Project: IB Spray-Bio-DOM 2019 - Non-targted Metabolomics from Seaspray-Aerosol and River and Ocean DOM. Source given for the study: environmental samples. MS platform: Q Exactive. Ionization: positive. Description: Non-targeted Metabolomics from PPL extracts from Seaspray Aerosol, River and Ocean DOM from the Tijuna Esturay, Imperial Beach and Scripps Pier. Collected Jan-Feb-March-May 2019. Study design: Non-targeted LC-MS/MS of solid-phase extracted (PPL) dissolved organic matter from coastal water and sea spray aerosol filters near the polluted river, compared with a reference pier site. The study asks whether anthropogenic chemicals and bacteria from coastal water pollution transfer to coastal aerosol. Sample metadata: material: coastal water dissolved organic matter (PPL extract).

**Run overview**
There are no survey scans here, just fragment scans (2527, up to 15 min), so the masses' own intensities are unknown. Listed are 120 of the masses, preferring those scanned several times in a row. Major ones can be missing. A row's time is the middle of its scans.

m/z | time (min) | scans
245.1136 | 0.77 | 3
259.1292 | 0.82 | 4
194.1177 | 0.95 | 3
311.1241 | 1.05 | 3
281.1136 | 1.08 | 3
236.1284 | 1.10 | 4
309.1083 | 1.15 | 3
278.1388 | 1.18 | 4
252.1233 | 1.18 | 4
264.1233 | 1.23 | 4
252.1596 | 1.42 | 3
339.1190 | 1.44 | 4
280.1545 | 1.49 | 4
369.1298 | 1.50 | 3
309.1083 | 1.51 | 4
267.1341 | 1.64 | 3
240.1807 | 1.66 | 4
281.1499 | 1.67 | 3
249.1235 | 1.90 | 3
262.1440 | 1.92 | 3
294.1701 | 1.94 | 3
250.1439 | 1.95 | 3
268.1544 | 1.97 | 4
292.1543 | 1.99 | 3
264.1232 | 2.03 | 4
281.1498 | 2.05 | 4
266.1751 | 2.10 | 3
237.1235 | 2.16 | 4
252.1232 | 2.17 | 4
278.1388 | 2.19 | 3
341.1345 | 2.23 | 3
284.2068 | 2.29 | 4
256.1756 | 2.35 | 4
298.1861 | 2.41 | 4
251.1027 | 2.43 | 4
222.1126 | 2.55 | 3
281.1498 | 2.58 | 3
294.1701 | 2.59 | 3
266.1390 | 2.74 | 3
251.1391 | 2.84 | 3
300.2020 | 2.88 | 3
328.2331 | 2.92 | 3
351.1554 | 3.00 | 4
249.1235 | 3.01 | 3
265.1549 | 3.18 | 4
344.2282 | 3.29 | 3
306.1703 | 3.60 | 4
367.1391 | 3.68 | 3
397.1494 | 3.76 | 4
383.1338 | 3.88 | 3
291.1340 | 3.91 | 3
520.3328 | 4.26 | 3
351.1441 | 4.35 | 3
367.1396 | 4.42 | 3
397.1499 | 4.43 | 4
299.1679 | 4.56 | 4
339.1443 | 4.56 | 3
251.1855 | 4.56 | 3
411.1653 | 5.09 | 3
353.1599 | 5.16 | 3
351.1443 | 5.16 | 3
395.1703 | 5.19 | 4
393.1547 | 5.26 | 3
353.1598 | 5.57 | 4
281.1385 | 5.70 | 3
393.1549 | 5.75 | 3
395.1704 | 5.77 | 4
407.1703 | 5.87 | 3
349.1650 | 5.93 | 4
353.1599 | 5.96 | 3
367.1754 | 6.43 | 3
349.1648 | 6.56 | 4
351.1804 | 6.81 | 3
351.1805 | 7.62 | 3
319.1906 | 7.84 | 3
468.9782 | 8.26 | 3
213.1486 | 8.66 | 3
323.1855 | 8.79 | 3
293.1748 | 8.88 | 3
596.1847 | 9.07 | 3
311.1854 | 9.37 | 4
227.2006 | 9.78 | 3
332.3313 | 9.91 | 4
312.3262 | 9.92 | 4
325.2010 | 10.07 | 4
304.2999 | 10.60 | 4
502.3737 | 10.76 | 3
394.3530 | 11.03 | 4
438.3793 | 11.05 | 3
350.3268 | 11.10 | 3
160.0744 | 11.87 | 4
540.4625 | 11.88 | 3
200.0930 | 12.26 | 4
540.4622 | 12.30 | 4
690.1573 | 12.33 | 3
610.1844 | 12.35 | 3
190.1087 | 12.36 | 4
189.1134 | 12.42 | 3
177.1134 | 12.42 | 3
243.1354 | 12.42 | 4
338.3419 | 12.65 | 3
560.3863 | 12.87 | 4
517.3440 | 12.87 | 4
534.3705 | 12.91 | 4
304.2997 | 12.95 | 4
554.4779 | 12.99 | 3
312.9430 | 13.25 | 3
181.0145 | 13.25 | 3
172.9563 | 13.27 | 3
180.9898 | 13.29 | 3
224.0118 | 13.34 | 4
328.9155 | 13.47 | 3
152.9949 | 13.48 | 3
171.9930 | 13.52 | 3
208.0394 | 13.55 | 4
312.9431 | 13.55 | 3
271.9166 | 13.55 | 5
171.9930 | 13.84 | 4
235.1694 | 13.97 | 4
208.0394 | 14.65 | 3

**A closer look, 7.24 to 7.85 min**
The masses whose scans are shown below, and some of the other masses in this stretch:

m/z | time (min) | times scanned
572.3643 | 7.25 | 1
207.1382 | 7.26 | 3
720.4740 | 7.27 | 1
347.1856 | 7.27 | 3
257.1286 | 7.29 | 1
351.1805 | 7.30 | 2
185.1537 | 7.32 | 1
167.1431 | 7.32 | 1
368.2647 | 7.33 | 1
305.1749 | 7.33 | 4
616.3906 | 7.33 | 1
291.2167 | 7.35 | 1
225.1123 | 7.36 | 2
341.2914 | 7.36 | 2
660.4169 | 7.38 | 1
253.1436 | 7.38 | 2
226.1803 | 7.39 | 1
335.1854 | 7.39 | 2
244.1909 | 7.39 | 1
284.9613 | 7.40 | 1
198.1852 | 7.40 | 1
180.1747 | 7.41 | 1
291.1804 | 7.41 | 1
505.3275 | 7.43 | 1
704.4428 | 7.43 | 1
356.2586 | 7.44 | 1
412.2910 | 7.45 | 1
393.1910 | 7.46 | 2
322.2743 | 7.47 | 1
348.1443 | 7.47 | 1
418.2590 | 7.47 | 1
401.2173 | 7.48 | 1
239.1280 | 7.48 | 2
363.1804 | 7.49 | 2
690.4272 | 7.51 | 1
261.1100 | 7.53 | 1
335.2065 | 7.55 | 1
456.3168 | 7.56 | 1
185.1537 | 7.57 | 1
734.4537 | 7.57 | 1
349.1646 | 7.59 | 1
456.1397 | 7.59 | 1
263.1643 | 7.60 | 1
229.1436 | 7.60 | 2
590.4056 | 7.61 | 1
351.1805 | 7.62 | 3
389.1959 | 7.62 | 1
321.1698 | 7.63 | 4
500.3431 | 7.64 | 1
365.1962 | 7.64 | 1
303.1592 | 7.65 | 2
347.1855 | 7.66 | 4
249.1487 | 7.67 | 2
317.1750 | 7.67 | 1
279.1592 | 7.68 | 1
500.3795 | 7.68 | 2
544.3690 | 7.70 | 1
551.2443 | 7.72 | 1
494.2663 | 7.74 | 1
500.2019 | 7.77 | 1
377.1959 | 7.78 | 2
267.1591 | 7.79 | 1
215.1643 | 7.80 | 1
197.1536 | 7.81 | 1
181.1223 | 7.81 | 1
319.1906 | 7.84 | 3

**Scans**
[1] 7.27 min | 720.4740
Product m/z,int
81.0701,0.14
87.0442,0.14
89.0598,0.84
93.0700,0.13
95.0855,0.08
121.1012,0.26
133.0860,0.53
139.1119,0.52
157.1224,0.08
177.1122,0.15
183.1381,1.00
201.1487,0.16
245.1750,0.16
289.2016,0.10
Likely formula C33H66O15 ([M+NH4]+, ion C33H70NO15+). Estimated probability 0.94.
Annotated peaks: 289.2016: C15H29O5+; 245.1750: C13H25O4+; 201.1487: C11H21O3+; 183.1381: C11H19O2+; 177.1122: C8H17O4+; 157.1224: C9H17O2+; 139.1119: C9H15O+; 133.0860: C6H13O3+; 121.1012: C9H13+; 95.0855: C7H11+; 93.0700: C7H9+; 89.0598: C4H9O2+; 87.0442: C4H7O2+; 81.0701: C6H9+

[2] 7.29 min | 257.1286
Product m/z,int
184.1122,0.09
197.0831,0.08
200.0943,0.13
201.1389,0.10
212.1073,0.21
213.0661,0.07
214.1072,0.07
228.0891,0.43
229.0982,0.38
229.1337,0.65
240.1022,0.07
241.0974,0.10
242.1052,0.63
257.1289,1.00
The ion is C15H17N2O2+. Estimated probability 1.00.
Annotated peaks: 257.1289: precursor; 242.1052: C14H14N2O2+•; 241.0974: C14H13N2O2+ (loss of CH4); 240.1022: C15H14NO2+ (loss of NH3); 229.1337: C14H17N2O+ (loss of CO); 229.0982: C13H13N2O2+ (loss of C2H4); 228.0891: C13H12N2O2+•; 213.0661: C12H9N2O2+ (loss of C3H8); 212.1073: C14H14NO+ (loss of CH3NO); 201.1389: C13H17N2+ (loss of C2O2); 200.0943: C12H12N2O+•; 197.0831: C13H11NO+•; 184.1122: C13H14N+ (loss of C2H3NO2)

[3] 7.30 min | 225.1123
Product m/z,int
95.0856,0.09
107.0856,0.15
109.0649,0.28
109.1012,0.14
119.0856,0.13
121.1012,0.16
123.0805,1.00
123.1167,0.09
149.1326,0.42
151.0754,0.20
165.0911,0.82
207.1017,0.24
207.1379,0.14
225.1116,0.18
The ion is C12H17O4+. Estimated probability 1.00.
Annotated peaks: 225.1116: precursor; 207.1017: C12H15O3+ (loss of H2O); 165.0911: C10H13O2+ (loss of C2H4O2); 151.0754: C9H11O2+ (loss of C3H6O2); 123.1167: C9H15+ (loss of C3H2O4); 123.0805: C8H11O+ (loss of C4H6O3); 121.1012: C9H13+ (loss of C3H4O4); 119.0856: C9H11+ (loss of C3H6O4); 109.1012: C8H13+ (loss of C4H4O4); 109.0649: C7H9O+ (loss of C5H8O3); 107.0856: C8H11+ (loss of C4H6O4); 95.0856: C7H11+ (loss of C5H6O4)

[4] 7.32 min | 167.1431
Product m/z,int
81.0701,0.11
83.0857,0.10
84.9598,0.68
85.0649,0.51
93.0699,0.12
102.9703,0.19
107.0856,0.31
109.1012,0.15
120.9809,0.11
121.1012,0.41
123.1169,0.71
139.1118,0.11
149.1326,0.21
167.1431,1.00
The ion is C11H19O+. Estimated probability 1.00.
Annotated peaks: 167.1431: precursor; 149.1326: C11H17+ (loss of H2O); 139.1118: C9H15O+ (loss of C2H4); 123.1169: C9H15+ (loss of C2H4O); 121.1012: C9H13+ (loss of C2H6O); 109.1012: C8H13+ (loss of C3H6O); 107.0856: C8H11+ (loss of C3H8O); 93.0699: C7H9+ (loss of C4H10O); 85.0649: C5H9O+ (loss of C6H10); 83.0857: C6H11+ (loss of C5H8O); 81.0701: C6H9+ (loss of C5H10O)

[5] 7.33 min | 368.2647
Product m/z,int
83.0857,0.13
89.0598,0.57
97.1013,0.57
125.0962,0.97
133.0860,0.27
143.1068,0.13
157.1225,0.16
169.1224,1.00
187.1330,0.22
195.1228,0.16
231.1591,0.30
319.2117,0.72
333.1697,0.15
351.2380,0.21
Likely formula C17H34O7 ([M+NH4]+, ion C17H38NO7+). Estimated probability 1.00.
Annotated peaks: 351.2380: C17H35O7+ (loss of NH3); 319.2117: C16H31O6+; 195.1228: C8H19O5+ (loss of C9H19NO2); 187.1330: C10H19O3+; 169.1224: C10H17O2+; 157.1225: C9H17O2+; 143.1068: C8H15O2+; 133.0860: C6H13O3+; 125.0962: C8H13O+; 97.1013: C7H13+; 89.0598: C4H9O2+; 83.0857: C6H11+

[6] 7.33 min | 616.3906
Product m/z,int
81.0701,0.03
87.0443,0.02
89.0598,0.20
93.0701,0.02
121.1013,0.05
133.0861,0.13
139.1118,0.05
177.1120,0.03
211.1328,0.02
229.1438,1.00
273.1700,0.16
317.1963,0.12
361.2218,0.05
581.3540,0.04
Likely formula C28H54O13 ([M+NH4]+, ion C28H58NO13+). Estimated probability 0.97.
Annotated peaks: 581.3540: C28H53O12+ (loss of H2O + NH3); 317.1963: C16H29O6+; 273.1700: C14H25O5+; 229.1438: C12H21O4+; 139.1118: C9H15O+; 133.0861: C6H13O3+; 121.1013: C9H13+; 89.0598: C4H9O2+
Structure candidates for C28H54O13 [M+NH4]+, most likely first: O=C(CCCCCCCCC(=O)OCCOCCOCCOCCOCCO)OCCOCCOCCOCCO (in silico): 9%; O=C(O)CCCCCCCCC(=O)OCCOCCOCCOCCOCCOCCOCCOCCOCCO (in silico): 7%; none of these: 84%

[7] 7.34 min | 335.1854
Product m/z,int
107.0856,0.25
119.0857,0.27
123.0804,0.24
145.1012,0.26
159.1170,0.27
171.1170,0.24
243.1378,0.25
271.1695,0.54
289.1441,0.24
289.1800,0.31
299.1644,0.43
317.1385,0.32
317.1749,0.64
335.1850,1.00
The ion is C19H27O5+. Estimated probability 1.00.
Annotated peaks: 335.1850: precursor; 317.1749: C19H25O4+ (loss of H2O); 299.1644: C19H23O3+ (loss of 2 H2O); 289.1800: C18H25O3+ (loss of CH2O2); 289.1441: C17H21O4+ (loss of C2H6O); 271.1695: C18H23O2+ (loss of CH2O2 + H2O); 243.1378: C16H19O2+ (loss of C3H8O3); 171.1170: C13H15+ (loss of C6H12O5); 159.1170: C12H15+ (loss of C7H12O5); 145.1012: C11H13+ (loss of C8H14O5); 123.0804: C8H11O+; 119.0857: C9H11+; 107.0856: C8H11+

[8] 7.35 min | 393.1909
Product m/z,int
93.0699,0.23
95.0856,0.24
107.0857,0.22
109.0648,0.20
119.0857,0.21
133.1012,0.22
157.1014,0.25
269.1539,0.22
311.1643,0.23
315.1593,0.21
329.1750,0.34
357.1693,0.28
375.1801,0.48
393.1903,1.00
Likely formula C21H28O7 ([M+H]+, ion C21H29O7+). Estimated probability 0.86.
Annotated peaks: 393.1903: precursor; 375.1801: C21H27O6+ (loss of H2O); 357.1693: C21H25O5+ (loss of 2 H2O); 329.1750: C20H25O4+ (loss of CH2O2 + H2O); 315.1593: C19H23O4+ (loss of C2H6O3); 311.1643: C20H23O3+; 269.1539: C18H21O2+ (loss of C3H8O5); 157.1014: C12H13+; 133.1012: C10H13+; 119.0857: C9H11+; 109.0648: C7H9O+; 107.0857: C8H11+; 95.0856: C7H11+; 93.0699: C7H9+

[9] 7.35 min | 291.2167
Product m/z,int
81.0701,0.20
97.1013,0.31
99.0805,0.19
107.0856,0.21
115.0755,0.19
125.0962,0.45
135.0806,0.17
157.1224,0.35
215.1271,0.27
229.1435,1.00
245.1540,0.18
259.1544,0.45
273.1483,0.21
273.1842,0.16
The ion is C15H31O5+. Another ion of the same compound would help confirm this. Estimated probability 0.90.
Annotated peaks: 229.1435: C12H21O4+; 157.1224: C9H17O2+ (loss of C6H14O3); 135.0806: C9H11O+; 125.0962: C8H13O+; 115.0755: C6H11O2+ (loss of C9H20O3); 107.0856: C8H11+; 99.0805: C6H11O+ (loss of C9H20O4); 97.1013: C7H13+ (loss of C8H18O5); 81.0701: C6H9+

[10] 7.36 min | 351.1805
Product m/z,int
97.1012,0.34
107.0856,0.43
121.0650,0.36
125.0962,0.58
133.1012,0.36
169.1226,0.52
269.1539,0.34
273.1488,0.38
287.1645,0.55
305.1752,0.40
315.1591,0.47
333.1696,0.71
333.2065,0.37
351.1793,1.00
Likely formula C19H26O6 ([M+H]+, ion C19H27O6+). Estimated probability 0.90.
Annotated peaks: 351.1793: precursor; 333.1696: C19H25O5+ (loss of H2O); 315.1591: C19H23O4+ (loss of 2 H2O); 305.1752: C18H25O4+ (loss of CH2O2); 287.1645: C18H23O3+ (loss of CH2O2 + H2O); 273.1488: C17H21O3+ (loss of C2H6O3); 269.1539: C18H21O2+; 169.1226: C10H17O2+ (loss of C9H10O4); 133.1012: C10H13+; 125.0962: C8H13O+; 121.0650: C8H9O+; 107.0856: C8H11+; 97.1012: C7H13+

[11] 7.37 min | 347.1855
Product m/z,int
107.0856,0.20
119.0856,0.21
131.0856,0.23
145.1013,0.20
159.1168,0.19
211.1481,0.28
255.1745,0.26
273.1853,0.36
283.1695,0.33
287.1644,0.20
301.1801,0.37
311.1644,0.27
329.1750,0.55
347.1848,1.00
The ion is C20H27O5+. Estimated probability 1.00.
Annotated peaks: 347.1848: precursor; 329.1750: C20H25O4+ (loss of H2O); 311.1644: C20H23O3+ (loss of 2 H2O); 301.1801: C19H25O3+ (loss of CH2O2); 287.1644: C18H23O3+ (loss of C2H4O2); 283.1695: C19H23O2+ (loss of CH2O2 + H2O); 273.1853: C18H25O2+ (loss of C2H2O3); 255.1745: C18H23O+ (loss of C2H4O4); 211.1481: C16H19+ (loss of C4H8O5); 159.1168: C12H15+ (loss of C8H12O5); 145.1013: C11H13+; 131.0856: C10H11+; 119.0856: C9H11+; 107.0856: C8H11+

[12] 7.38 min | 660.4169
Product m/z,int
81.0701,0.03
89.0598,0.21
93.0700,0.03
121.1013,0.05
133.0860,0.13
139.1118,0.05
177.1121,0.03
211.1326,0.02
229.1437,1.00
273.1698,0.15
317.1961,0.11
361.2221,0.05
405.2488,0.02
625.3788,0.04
Likely formula C30H58O14 ([M+NH4]+, ion C30H62NO14+). Estimated probability 0.99.
Annotated peaks: 361.2221: C18H33O7+; 317.1961: C16H29O6+; 273.1698: C14H25O5+; 229.1437: C12H21O4+; 139.1118: C9H15O+; 133.0860: C6H13O3+; 121.1013: C9H13+; 89.0598: C4H9O2+
Structure candidates for C30H58O14 [M+NH4]+, most likely first: O=C(CCCCCCCCC(=O)OCCOCCOCCOCCOCCO)OCCOCCOCCOCCOCCO (in silico): 11%; O=C(O)CCCCCCCCC(=O)OCCOCCOCCOCCOCCOCCOCCOCCOCCOCCO (in silico): 5%; none of these: 84%

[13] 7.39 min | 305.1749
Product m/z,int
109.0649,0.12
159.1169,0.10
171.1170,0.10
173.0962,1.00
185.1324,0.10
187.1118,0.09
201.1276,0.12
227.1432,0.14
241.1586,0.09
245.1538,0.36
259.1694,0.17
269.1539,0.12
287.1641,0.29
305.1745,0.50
The ion is C18H25O4+. Estimated probability 1.00.
Annotated peaks: 305.1745: precursor; 287.1641: C18H23O3+ (loss of H2O); 269.1539: C18H21O2+ (loss of 2 H2O); 259.1694: C17H23O2+ (loss of CH2O2); 245.1538: C16H21O2+ (loss of C2H4O2); 241.1586: C17H21O+ (loss of CH2O2 + H2O); 227.1432: C16H19O+ (loss of C2H6O3); 201.1276: C14H17O+ (loss of C4H8O3); 187.1118: C13H15O+ (loss of C5H10O3); 185.1324: C14H17+ (loss of C4H8O4); 173.0962: C12H13O+ (loss of C6H12O3); 171.1170: C13H15+ (loss of C5H10O4); 159.1169: C12H15+ (loss of C6H10O4); 109.0649: C7H9O+ (loss of C11H16O3)

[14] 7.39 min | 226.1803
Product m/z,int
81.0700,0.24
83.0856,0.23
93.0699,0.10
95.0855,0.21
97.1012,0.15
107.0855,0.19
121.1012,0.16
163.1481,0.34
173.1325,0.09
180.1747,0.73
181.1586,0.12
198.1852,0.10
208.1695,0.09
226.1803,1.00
Level 3: related to the [M+H-H2O]+ ion of Brassylic acid, O=C(O)CCCCCCCCCCCC(=O)O, with +HN -O (-0.9840 Da). That gives C13H24NO2+. Probably O replaced by NH (such as acid to amide); the site is not known. The scaffold is a hypothesis.
Annotated peaks: 226.1803: precursor; 208.1695: C13H22NO+ (loss of H2O); 181.1586: C12H21O+ (loss of CH3NO); 180.1747: C12H22N+ (loss of CH2O2); 173.1325: C13H17+ (loss of 2 H2O + NH3); 163.1481: C12H19+ (loss of CH5NO2); 121.1012: C9H13+ (loss of C4H11NO2); 107.0855: C8H11+ (loss of C5H13NO2); 97.1012: C7H13+ (loss of C6H11NO2); 95.0855: C7H11+ (loss of C6H13NO2); 93.0699: C7H9+ (loss of C6H15NO2); 83.0856: C6H11+ (loss of C7H13NO2); 81.0700: C6H9+ (loss of C7H15NO2)

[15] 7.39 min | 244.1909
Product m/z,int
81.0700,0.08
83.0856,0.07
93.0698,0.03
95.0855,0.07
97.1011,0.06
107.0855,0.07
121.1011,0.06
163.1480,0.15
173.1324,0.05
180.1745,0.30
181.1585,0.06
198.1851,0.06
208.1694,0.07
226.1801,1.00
Likely formula C13H25NO3 ([M+H]+, ion C13H26NO3+). Estimated probability 0.99.
Annotated peaks: 226.1801: C13H24NO2+ (loss of H2O); 208.1694: C13H22NO+ (loss of 2 H2O); 198.1851: C12H24NO+ (loss of CH2O2); 181.1585: C12H21O+ (loss of CH5NO2); 180.1745: C12H22N+ (loss of CH2O2 + H2O); 173.1324: C13H17+; 163.1480: C12H19+; 121.1011: C9H13+; 107.0855: C8H11+; 97.1011: C7H13+ (loss of C6H13NO3); 95.0855: C7H11+ (loss of C6H15NO3); 83.0856: C6H11+ (loss of C7H15NO3); 81.0700: C6H9+ (loss of C7H17NO3)
Structure candidates for C13H25NO3 [M+H]+, most likely first: 13-amino-13-oxotridecanoic acid, NC(=O)CCCCCCCCCCCC(=O)O (in silico): 21%; none of these: 79%

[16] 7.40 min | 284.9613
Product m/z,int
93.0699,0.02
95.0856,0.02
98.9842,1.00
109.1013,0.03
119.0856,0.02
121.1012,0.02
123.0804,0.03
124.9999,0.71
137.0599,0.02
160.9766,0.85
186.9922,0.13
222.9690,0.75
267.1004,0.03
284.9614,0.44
Tentative: Tris(2-chloroethyl) phosphate (C6H12Cl3O4P, [M+H]+), P(=O)(OCCCl)(OCCCl)OCCCl, or a close isomer. Compound class: Organic acids and derivatives / Organic phosphoric acids and derivatives.

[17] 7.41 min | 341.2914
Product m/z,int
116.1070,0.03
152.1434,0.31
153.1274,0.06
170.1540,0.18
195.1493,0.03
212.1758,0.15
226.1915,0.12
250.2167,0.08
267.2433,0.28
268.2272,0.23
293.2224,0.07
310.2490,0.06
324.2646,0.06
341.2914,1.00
The ion is C18H37N4O2+. Estimated probability 0.93.
Annotated peaks: 341.2914: precursor; 324.2646: C18H34N3O2+ (loss of NH3); 310.2490: C17H32N3O2+ (loss of CH5N); 268.2272: C16H30NO2+ (loss of C2H7N3); 267.2433: C16H31N2O+ (loss of C2H6N2O); 250.2167: C16H28NO+ (loss of C2H9N3O); 226.1915: C12H24N3O+ (loss of C6H13NO); 212.1758: C11H22N3O+ (loss of C7H15NO); 195.1493: C11H19N2O+ (loss of C7H18N2O); 170.1540: C10H20NO+ (loss of C8H17N3O); 153.1274: C10H17O+ (loss of C8H20N4O); 152.1434: C10H18N+ (loss of C8H19N3O2); 116.1070: C6H14NO+

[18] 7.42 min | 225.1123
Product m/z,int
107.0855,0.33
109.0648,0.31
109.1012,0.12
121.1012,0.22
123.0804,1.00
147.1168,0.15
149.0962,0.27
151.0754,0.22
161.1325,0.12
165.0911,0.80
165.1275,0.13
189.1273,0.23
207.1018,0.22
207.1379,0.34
The ion is C12H17O4+. Estimated probability 1.00.
Annotated peaks: 207.1018: C12H15O3+ (loss of H2O); 165.0911: C10H13O2+ (loss of C2H4O2); 151.0754: C9H11O2+ (loss of C3H6O2); 149.0962: C10H13O+ (loss of C2H4O3); 147.1168: C11H15+ (loss of CH2O4); 123.0804: C8H11O+ (loss of C4H6O3); 121.1012: C9H13+ (loss of C3H4O4); 109.1012: C8H13+ (loss of C4H4O4); 109.0648: C7H9O+ (loss of C5H8O3); 107.0855: C8H11+ (loss of C4H6O4)

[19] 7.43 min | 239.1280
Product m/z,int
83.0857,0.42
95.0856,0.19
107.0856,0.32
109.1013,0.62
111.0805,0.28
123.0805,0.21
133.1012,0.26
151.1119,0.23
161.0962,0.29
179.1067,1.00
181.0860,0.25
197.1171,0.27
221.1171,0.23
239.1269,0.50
The ion is C13H19O4+. Estimated probability 1.00.
Annotated peaks: 239.1269: precursor; 221.1171: C13H17O3+ (loss of H2O); 197.1171: C11H17O3+ (loss of C2H2O); 181.0860: C10H13O3+ (loss of C3H6O); 179.1067: C11H15O2+ (loss of C2H4O2); 161.0962: C11H13O+ (loss of C2H6O3); 151.1119: C10H15O+ (loss of C3H4O3); 133.1012: C10H13+ (loss of C3H6O4); 123.0805: C8H11O+ (loss of C5H8O3); 111.0805: C7H11O+ (loss of C6H8O3); 109.1013: C8H13+ (loss of C5H6O4); 107.0856: C8H11+ (loss of C5H8O4); 95.0856: C7H11+ (loss of C6H8O4); 83.0857: C6H11+ (loss of C7H8O4)

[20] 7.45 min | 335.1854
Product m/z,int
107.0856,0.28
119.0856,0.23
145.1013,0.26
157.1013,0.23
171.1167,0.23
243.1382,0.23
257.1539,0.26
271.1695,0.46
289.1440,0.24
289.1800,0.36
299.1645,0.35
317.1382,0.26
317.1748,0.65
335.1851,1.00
The ion is C19H27O5+. Estimated probability 1.00.
Annotated peaks: 335.1851: precursor; 317.1748: C19H25O4+ (loss of H2O); 299.1645: C19H23O3+ (loss of 2 H2O); 289.1800: C18H25O3+ (loss of CH2O2); 289.1440: C17H21O4+ (loss of C2H6O); 271.1695: C18H23O2+ (loss of CH2O2 + H2O); 257.1539: C17H21O2+ (loss of C2H6O3); 243.1382: C16H19O2+ (loss of C3H8O3); 171.1167: C13H15+ (loss of C6H12O5); 157.1013: C12H13+ (loss of C7H14O5); 145.1013: C11H13+ (loss of C8H14O5); 119.0856: C9H11+; 107.0856: C8H11+

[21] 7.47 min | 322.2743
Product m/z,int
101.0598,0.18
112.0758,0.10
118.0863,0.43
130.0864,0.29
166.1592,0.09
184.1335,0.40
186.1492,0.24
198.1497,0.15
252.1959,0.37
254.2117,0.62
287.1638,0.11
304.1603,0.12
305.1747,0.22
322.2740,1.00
The ion is C20H36NO2+. Estimated probability 0.91.
Annotated peaks: 322.2740: precursor; 254.2117: C15H28NO2+ (loss of C5H8); 252.1959: C15H26NO2+ (loss of C5H10); 198.1497: C11H20NO2+ (loss of C9H16); 186.1492: C10H20NO2+ (loss of C10H16); 184.1335: C10H18NO2+ (loss of C10H18); 166.1592: C11H20N+ (loss of C9H16O2); 130.0864: C6H12NO2+ (loss of C14H24); 118.0863: C5H12NO2+; 112.0758: C6H10NO+; 101.0598: C5H9O2+

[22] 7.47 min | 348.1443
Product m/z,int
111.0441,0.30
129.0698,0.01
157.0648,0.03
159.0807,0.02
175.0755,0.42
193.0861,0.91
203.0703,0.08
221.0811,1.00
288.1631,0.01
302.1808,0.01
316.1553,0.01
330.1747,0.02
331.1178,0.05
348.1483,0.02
The ion is C18H22NO6+. Estimated probability 0.99.
Annotated peaks: 348.1483: precursor; 331.1178: C18H19O6+ (loss of NH3); 221.0811: C12H13O4+ (loss of C6H9NO2); 203.0703: C12H11O3+ (loss of C6H11NO3); 193.0861: C11H13O3+ (loss of C7H9NO3); 175.0755: C11H11O2+ (loss of C7H11NO4); 111.0441: C6H7O2+

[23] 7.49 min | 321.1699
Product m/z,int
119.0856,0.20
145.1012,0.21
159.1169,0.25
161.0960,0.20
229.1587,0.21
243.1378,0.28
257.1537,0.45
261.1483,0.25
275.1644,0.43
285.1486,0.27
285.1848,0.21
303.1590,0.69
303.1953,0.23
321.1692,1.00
The ion is C18H25O5+. Estimated probability 1.00.
Annotated peaks: 321.1692: precursor; 303.1590: C18H23O4+ (loss of H2O); 285.1486: C18H21O3+ (loss of 2 H2O); 275.1644: C17H23O3+ (loss of CH2O2); 261.1483: C16H21O3+ (loss of C2H4O2); 257.1537: C17H21O2+ (loss of CH2O2 + H2O); 243.1378: C16H19O2+ (loss of C2H6O3); 229.1587: C16H21O+ (loss of C2H4O4); 161.0960: C11H13O+ (loss of C7H12O4); 159.1169: C12H15+ (loss of C6H10O5); 145.1012: C11H13+ (loss of C7H12O5); 119.0856: C9H11+

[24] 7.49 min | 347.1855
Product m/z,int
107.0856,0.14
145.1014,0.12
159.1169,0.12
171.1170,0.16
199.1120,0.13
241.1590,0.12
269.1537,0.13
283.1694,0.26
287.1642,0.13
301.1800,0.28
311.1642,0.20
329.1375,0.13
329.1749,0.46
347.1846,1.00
The ion is C20H27O5+. Estimated probability 1.00.
Annotated peaks: 347.1846: precursor; 329.1749: C20H25O4+ (loss of H2O); 311.1642: C20H23O3+ (loss of 2 H2O); 301.1800: C19H25O3+ (loss of CH2O2); 287.1642: C18H23O3+ (loss of C2H4O2); 283.1694: C19H23O2+ (loss of CH2O2 + H2O); 269.1537: C18H21O2+ (loss of C2H6O3); 241.1590: C17H21O+ (loss of C3H6O4); 199.1120: C14H15O+ (loss of C6H12O4); 171.1170: C13H15+ (loss of C7H12O5); 159.1169: C12H15+ (loss of C8H12O5); 145.1014: C11H13+; 107.0856: C8H11+

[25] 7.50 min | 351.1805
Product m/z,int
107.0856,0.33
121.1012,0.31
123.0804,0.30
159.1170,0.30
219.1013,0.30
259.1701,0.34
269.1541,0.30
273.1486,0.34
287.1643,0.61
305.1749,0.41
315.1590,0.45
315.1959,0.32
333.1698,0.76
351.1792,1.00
Likely formula C19H26O6 ([M+H]+, ion C19H27O6+). Estimated probability 0.89.
Annotated peaks: 351.1792: precursor; 333.1698: C19H25O5+ (loss of H2O); 315.1590: C19H23O4+ (loss of 2 H2O); 305.1749: C18H25O4+ (loss of CH2O2); 287.1643: C18H23O3+ (loss of CH2O2 + H2O); 273.1486: C17H21O3+ (loss of C2H6O3); 269.1541: C18H21O2+; 259.1701: C17H23O2+ (loss of C2H4O4); 219.1013: C13H15O3+ (loss of C6H12O3); 159.1170: C12H15+ (loss of C7H12O6); 123.0804: C8H11O+; 121.1012: C9H13+; 107.0856: C8H11+

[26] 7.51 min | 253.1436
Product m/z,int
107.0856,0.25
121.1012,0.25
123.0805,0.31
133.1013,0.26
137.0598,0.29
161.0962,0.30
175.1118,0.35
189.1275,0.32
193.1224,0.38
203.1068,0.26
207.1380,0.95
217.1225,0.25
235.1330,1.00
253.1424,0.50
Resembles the [M+H-H2O]+ spectrum of artemisinin (CC1CCC2C(C)C(=O)OC3OC4(C)CCC1C32OO4, m/z 265.1434); the precursor differs by -C. That gives C14H21O4+. The formula is firmer than the structure.
Annotated peaks: 253.1424: precursor; 235.1330: C14H19O3+ (loss of H2O); 217.1225: C14H17O2+ (loss of 2 H2O); 207.1380: C13H19O2+ (loss of CH2O2); 193.1224: C12H17O2+ (loss of C2H4O2); 189.1275: C13H17O+ (loss of CH2O2 + H2O); 175.1118: C12H15O+ (loss of C2H6O3); 161.0962: C11H13O+ (loss of C3H8O3); 133.1013: C10H13+ (loss of C4H8O4); 123.0805: C8H11O+ (loss of C6H10O3); 121.1012: C9H13+ (loss of C5H8O4); 107.0856: C8H11+ (loss of C6H10O4)

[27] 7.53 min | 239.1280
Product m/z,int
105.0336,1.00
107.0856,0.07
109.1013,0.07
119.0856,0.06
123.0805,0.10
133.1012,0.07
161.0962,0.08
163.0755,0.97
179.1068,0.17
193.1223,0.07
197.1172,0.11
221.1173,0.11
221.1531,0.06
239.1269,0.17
Likely formula C13H18O4 ([M+H]+, ion C13H19O4+). Estimated probability 0.97. Likely class: Benzene and substituted derivatives.
Annotated peaks: 239.1269: precursor; 221.1173: C13H17O3+ (loss of H2O); 197.1172: C11H17O3+ (loss of C2H2O); 193.1223: C12H17O2+ (loss of CH2O2); 179.1068: C11H15O2+ (loss of C2H4O2); 163.0755: C10H11O2+ (loss of C3H8O2); 161.0962: C11H13O+ (loss of C2H6O3); 133.1012: C10H13+ (loss of C3H6O4); 123.0805: C8H11O+ (loss of C5H8O3); 119.0856: C9H11+ (loss of C4H8O4); 109.1013: C8H13+ (loss of C5H6O4); 107.0856: C8H11+ (loss of C5H8O4); 105.0336: C7H5O+ (loss of C6H14O3)
Structure candidates for C13H18O4 [M+H]+, most likely first: 1-(2-hydroxypropoxy)propan-2-yl benzoate, CC(O)COCC(C)OC(=O)c1ccccc1: 15%; 3-(3-hydroxypropoxy)propyl benzoate, O=C(OCCCOCCCO)c1ccccc1: 4%; none of these: 81%

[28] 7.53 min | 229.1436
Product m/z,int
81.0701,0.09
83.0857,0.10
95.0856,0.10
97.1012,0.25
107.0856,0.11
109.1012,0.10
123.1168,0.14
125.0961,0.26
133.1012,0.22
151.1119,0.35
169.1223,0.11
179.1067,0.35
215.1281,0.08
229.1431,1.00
The ion is C12H21O4+. Estimated probability 1.00.
Annotated peaks: 229.1431: precursor; 215.1281: C11H19O4+ (loss of CH2); 179.1067: C11H15O2+; 169.1223: C10H17O2+ (loss of C2H4O2); 151.1119: C10H15O+ (loss of C2H6O3); 133.1012: C10H13+; 125.0961: C8H13O+ (loss of C4H8O3); 123.1168: C9H15+ (loss of C3H6O4); 109.1012: C8H13+ (loss of C4H8O4); 107.0856: C8H11+ (loss of C4H10O4); 97.1012: C7H13+ (loss of C5H8O4); 95.0856: C7H11+ (loss of C5H10O4); 83.0857: C6H11+ (loss of C6H10O4); 81.0701: C6H9+ (loss of C6H12O4)

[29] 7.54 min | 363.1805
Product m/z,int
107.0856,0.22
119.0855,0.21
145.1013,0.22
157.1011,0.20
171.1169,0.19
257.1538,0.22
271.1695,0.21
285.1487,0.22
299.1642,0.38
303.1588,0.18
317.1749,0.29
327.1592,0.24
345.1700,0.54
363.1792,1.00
Likely formula C20H26O6 ([M+H]+, ion C20H27O6+). Estimated probability 0.92.
Annotated peaks: 363.1792: precursor; 345.1700: C20H25O5+ (loss of H2O); 327.1592: C20H23O4+ (loss of 2 H2O); 317.1749: C19H25O4+ (loss of CH2O2); 303.1588: C18H23O4+ (loss of C2H4O2); 299.1642: C19H23O3+ (loss of CH2O2 + H2O); 285.1487: C18H21O3+ (loss of C2H6O3); 271.1695: C18H23O2+ (loss of C2H4O4); 257.1538: C17H21O2+ (loss of C3H6O4); 171.1169: C13H15+ (loss of C7H12O6); 157.1011: C12H13+; 145.1013: C11H13+; 119.0855: C9H11+; 107.0856: C8H11+

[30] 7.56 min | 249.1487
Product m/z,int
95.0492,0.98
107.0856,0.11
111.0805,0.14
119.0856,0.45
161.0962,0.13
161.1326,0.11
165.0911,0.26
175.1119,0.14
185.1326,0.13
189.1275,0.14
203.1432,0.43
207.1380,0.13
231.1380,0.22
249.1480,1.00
Likely formula C15H20O3 ([M+H]+, ion C15H21O3+). Estimated probability 0.79.
Annotated peaks: 249.1480: precursor; 231.1380: C15H19O2+ (loss of H2O); 207.1380: C13H19O2+ (loss of C2H2O); 203.1432: C14H19O+ (loss of CH2O2); 189.1275: C13H17O+ (loss of C2H4O2); 185.1326: C14H17+ (loss of CH2O2 + H2O); 175.1119: C12H15O+ (loss of C3H6O2); 165.0911: C10H13O2+ (loss of C5H8O); 161.1326: C12H17+ (loss of C3H4O3); 161.0962: C11H13O+ (loss of C4H8O2); 119.0856: C9H11+ (loss of C6H10O3); 111.0805: C7H11O+ (loss of C8H10O2); 107.0856: C8H11+ (loss of C7H10O3); 95.0492: C6H7O+ (loss of C9H14O2)

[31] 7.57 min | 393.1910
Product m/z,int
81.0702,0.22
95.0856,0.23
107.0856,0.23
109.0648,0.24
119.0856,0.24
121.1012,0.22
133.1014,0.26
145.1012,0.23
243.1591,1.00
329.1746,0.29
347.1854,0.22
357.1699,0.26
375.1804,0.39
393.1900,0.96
Likely formula C21H28O7 ([M+H]+, ion C21H29O7+). Estimated probability 0.81.
Annotated peaks: 393.1900: precursor; 375.1804: C21H27O6+ (loss of H2O); 357.1699: C21H25O5+ (loss of 2 H2O); 347.1854: C20H27O5+ (loss of CH2O2); 329.1746: C20H25O4+ (loss of CH2O2 + H2O); 243.1591: C13H23O4+ (loss of C8H6O3); 145.1012: C11H13+; 133.1014: C10H13+; 121.1012: C9H13+; 119.0856: C9H11+; 109.0648: C7H9O+; 107.0856: C8H11+; 95.0856: C7H11+; 81.0702: C6H9+

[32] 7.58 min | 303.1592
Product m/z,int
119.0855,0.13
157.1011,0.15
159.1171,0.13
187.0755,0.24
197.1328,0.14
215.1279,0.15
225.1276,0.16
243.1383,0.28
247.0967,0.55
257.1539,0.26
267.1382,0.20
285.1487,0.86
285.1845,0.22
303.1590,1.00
The ion is C18H23O4+. Estimated probability 1.00.
Annotated peaks: 303.1590: precursor; 285.1487: C18H21O3+ (loss of H2O); 267.1382: C18H19O2+ (loss of 2 H2O); 257.1539: C17H21O2+ (loss of CH2O2); 247.0967: C14H15O4+ (loss of C4H8); 243.1383: C16H19O2+ (loss of C2H4O2); 225.1276: C16H17O+ (loss of C2H6O3); 215.1279: C11H19O4+ (loss of C7H4); 197.1328: C15H17+ (loss of C3H6O4); 187.0755: C12H11O2+ (loss of C6H12O2); 159.1171: C12H15+ (loss of C6H8O4); 157.1011: C12H13+ (loss of C6H10O4); 119.0855: C9H11+ (loss of C9H12O4)

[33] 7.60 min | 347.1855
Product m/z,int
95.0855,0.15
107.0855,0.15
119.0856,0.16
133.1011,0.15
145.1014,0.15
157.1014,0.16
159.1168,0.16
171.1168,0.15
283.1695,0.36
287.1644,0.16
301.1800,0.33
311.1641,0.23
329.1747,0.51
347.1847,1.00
The ion is C20H27O5+. Estimated probability 1.00.
Annotated peaks: 347.1847: precursor; 329.1747: C20H25O4+ (loss of H2O); 311.1641: C20H23O3+ (loss of 2 H2O); 301.1800: C19H25O3+ (loss of CH2O2); 287.1644: C18H23O3+ (loss of C2H4O2); 283.1695: C19H23O2+ (loss of CH2O2 + H2O); 171.1168: C13H15+ (loss of C7H12O5); 159.1168: C12H15+ (loss of C8H12O5); 157.1014: C12H13+ (loss of C8H14O5); 145.1014: C11H13+; 133.1011: C10H13+; 119.0856: C9H11+; 107.0855: C8H11+; 95.0855: C7H11+

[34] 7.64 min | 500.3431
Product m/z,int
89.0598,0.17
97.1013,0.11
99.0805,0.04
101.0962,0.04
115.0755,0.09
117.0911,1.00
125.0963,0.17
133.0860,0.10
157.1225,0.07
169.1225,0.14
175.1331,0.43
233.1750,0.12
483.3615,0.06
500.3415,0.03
Likely formula C23H46O10 ([M+NH4]+, ion C23H50NO10+). A better scan would help confirm this. Estimated probability 0.91.
Annotated peaks: 500.3415: precursor; 233.1750: C12H25O4+; 175.1331: C9H19O3+; 169.1225: C10H17O2+; 157.1225: C9H17O2+; 133.0860: C6H13O3+; 125.0963: C8H13O+; 117.0911: C6H13O2+; 115.0755: C6H11O2+; 97.1013: C7H13+; 89.0598: C4H9O2+
Structure candidates for C23H46O10 [M+NH4]+, most likely first: COC(=O)CCCCCCCOCCOCCOCCOCCOCCOCCOCCO (in silico): 14%; none of these: 86%

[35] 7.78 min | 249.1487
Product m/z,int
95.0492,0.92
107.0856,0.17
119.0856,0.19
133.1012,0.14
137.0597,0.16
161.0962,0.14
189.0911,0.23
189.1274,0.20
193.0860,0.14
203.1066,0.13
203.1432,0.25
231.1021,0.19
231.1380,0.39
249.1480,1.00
The ion is C15H21O3+. Estimated probability 1.00.
Annotated peaks: 249.1480: precursor; 231.1380: C15H19O2+ (loss of H2O); 203.1432: C14H19O+ (loss of CH2O2); 203.1066: C13H15O2+ (loss of C2H6O); 193.0860: C11H13O3+ (loss of C4H8); 189.1274: C13H17O+ (loss of C2H4O2); 189.0911: C12H13O2+ (loss of C3H8O); 161.0962: C11H13O+ (loss of C4H8O2); 137.0597: C8H9O2+ (loss of C7H12O); 133.1012: C10H13+ (loss of C5H8O3); 119.0856: C9H11+ (loss of C6H10O3); 107.0856: C8H11+ (loss of C7H10O3); 95.0492: C6H7O+ (loss of C9H14O2)

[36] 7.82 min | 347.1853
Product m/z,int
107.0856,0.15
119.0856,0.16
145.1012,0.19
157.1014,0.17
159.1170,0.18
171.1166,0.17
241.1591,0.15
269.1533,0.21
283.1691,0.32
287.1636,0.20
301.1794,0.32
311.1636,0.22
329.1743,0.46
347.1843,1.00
The ion is C20H27O5+. Estimated probability 1.00.
Annotated peaks: 347.1843: precursor; 329.1743: C20H25O4+ (loss of H2O); 311.1636: C20H23O3+ (loss of 2 H2O); 301.1794: C19H25O3+ (loss of CH2O2); 287.1636: C18H23O3+ (loss of C2H4O2); 283.1691: C19H23O2+ (loss of CH2O2 + H2O); 269.1533: C18H21O2+ (loss of C2H6O3); 241.1591: C17H21O+ (loss of C3H6O4); 171.1166: C13H15+ (loss of C7H12O5); 159.1170: C12H15+ (loss of C8H12O5); 157.1014: C12H13+ (loss of C8H14O5); 145.1012: C11H13+; 119.0856: C9H11+; 107.0856: C8H11+

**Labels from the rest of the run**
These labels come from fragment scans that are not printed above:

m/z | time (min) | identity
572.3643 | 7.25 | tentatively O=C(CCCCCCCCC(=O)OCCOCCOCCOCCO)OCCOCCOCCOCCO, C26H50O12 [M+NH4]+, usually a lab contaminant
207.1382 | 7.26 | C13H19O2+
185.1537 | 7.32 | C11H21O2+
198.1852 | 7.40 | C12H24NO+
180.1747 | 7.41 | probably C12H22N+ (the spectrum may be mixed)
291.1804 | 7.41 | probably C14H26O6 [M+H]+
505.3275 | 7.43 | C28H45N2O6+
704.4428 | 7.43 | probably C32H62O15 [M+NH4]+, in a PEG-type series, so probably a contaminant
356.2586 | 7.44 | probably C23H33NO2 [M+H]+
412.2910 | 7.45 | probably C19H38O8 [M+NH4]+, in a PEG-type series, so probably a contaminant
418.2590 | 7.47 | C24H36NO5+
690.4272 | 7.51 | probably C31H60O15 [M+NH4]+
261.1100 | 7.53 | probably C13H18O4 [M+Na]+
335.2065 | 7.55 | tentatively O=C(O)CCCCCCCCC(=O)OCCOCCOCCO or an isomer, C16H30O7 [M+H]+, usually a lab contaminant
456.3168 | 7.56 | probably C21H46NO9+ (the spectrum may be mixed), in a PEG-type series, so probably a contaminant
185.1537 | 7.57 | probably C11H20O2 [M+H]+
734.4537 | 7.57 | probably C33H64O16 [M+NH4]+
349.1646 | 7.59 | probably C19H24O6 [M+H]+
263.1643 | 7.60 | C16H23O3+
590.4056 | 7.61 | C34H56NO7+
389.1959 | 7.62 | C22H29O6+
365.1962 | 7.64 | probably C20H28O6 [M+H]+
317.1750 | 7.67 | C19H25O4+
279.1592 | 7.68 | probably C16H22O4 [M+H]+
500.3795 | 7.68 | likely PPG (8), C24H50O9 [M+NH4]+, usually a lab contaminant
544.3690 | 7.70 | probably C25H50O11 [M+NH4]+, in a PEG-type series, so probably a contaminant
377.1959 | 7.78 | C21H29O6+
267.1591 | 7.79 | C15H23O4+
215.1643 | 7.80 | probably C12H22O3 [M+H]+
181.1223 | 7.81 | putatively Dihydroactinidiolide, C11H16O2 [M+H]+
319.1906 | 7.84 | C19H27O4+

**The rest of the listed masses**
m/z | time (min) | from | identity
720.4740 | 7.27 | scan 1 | probably C33H66O15 [M+NH4]+, in a PEG-type series, so probably a contaminant
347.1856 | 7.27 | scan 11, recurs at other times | C20H27O5+ (perhaps background, or a peak's tail)
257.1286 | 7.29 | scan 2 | C15H17N2O2+
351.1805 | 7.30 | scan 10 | probably C19H26O6 [M+H]+
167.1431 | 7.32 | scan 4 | C11H19O+
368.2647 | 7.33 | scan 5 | probably C17H34O7 [M+NH4]+, in a PEG-type series, so probably a contaminant
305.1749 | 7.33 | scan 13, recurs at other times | C18H25O4+ (perhaps background, or a peak's tail)
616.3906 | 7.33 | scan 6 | probably C28H54O13 [M+NH4]+, in a PEG-type series, so probably a contaminant
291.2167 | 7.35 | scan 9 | probably C15H31O5+
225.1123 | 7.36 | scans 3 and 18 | C12H17O4+
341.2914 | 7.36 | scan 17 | C18H37N4O2+
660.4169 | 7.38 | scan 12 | probably C30H58O14 [M+NH4]+, in a PEG-type series, so probably a contaminant
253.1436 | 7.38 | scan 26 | C14H21O4+
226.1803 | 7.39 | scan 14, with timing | probably [M+H-H2O]+ of the molecule that gives 244.1909 (C13H25NO3)
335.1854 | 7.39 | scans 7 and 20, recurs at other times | C19H27O5+ (perhaps background, or a peak's tail)
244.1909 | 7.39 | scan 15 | probably C13H25NO3 [M+H]+
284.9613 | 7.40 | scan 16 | tentatively Tris(2-chloroethyl) phosphate or an isomer, C6H12Cl3O4P [M+H]+, usually a lab contaminant
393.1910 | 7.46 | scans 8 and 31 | probably C21H28O7 [M+H]+
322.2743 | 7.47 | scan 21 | C20H36NO2+
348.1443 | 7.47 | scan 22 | C18H22NO6+
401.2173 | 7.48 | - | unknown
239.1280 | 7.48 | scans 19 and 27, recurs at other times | probably C13H18O4 [M+H]+ (perhaps background, or a peak's tail)
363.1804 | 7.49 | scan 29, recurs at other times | probably C20H26O6 [M+H]+ (perhaps background, or a peak's tail)
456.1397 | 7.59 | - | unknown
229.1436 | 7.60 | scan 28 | C12H21O4+
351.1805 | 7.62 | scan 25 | probably C19H26O6 [M+H]+
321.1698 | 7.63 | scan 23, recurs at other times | C18H25O5+ (perhaps background, or a peak's tail)
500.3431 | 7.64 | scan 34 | probably C23H46O10 [M+NH4]+, in a PEG-type series, so probably a contaminant
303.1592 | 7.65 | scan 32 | C18H23O4+
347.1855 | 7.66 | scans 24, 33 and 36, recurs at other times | C20H27O5+ (perhaps background, or a peak's tail)
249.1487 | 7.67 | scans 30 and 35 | probably C15H20O3 [M+H]+
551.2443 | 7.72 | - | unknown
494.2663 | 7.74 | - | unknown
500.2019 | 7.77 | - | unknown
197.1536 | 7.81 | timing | probably [M+H-H2O]+ of the molecule that gives 215.1643 (C12H22O3)

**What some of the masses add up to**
- At 7.39 min, 2 masses probably come from one molecule, C13H25NO3: 244.1909 [M+H]+ and 226.1803 [M+H-H2O]+.
- At 7.80 min, 2 masses probably come from one molecule, C12H22O3: 215.1643 [M+H]+ and 197.1536 [M+H-H2O]+.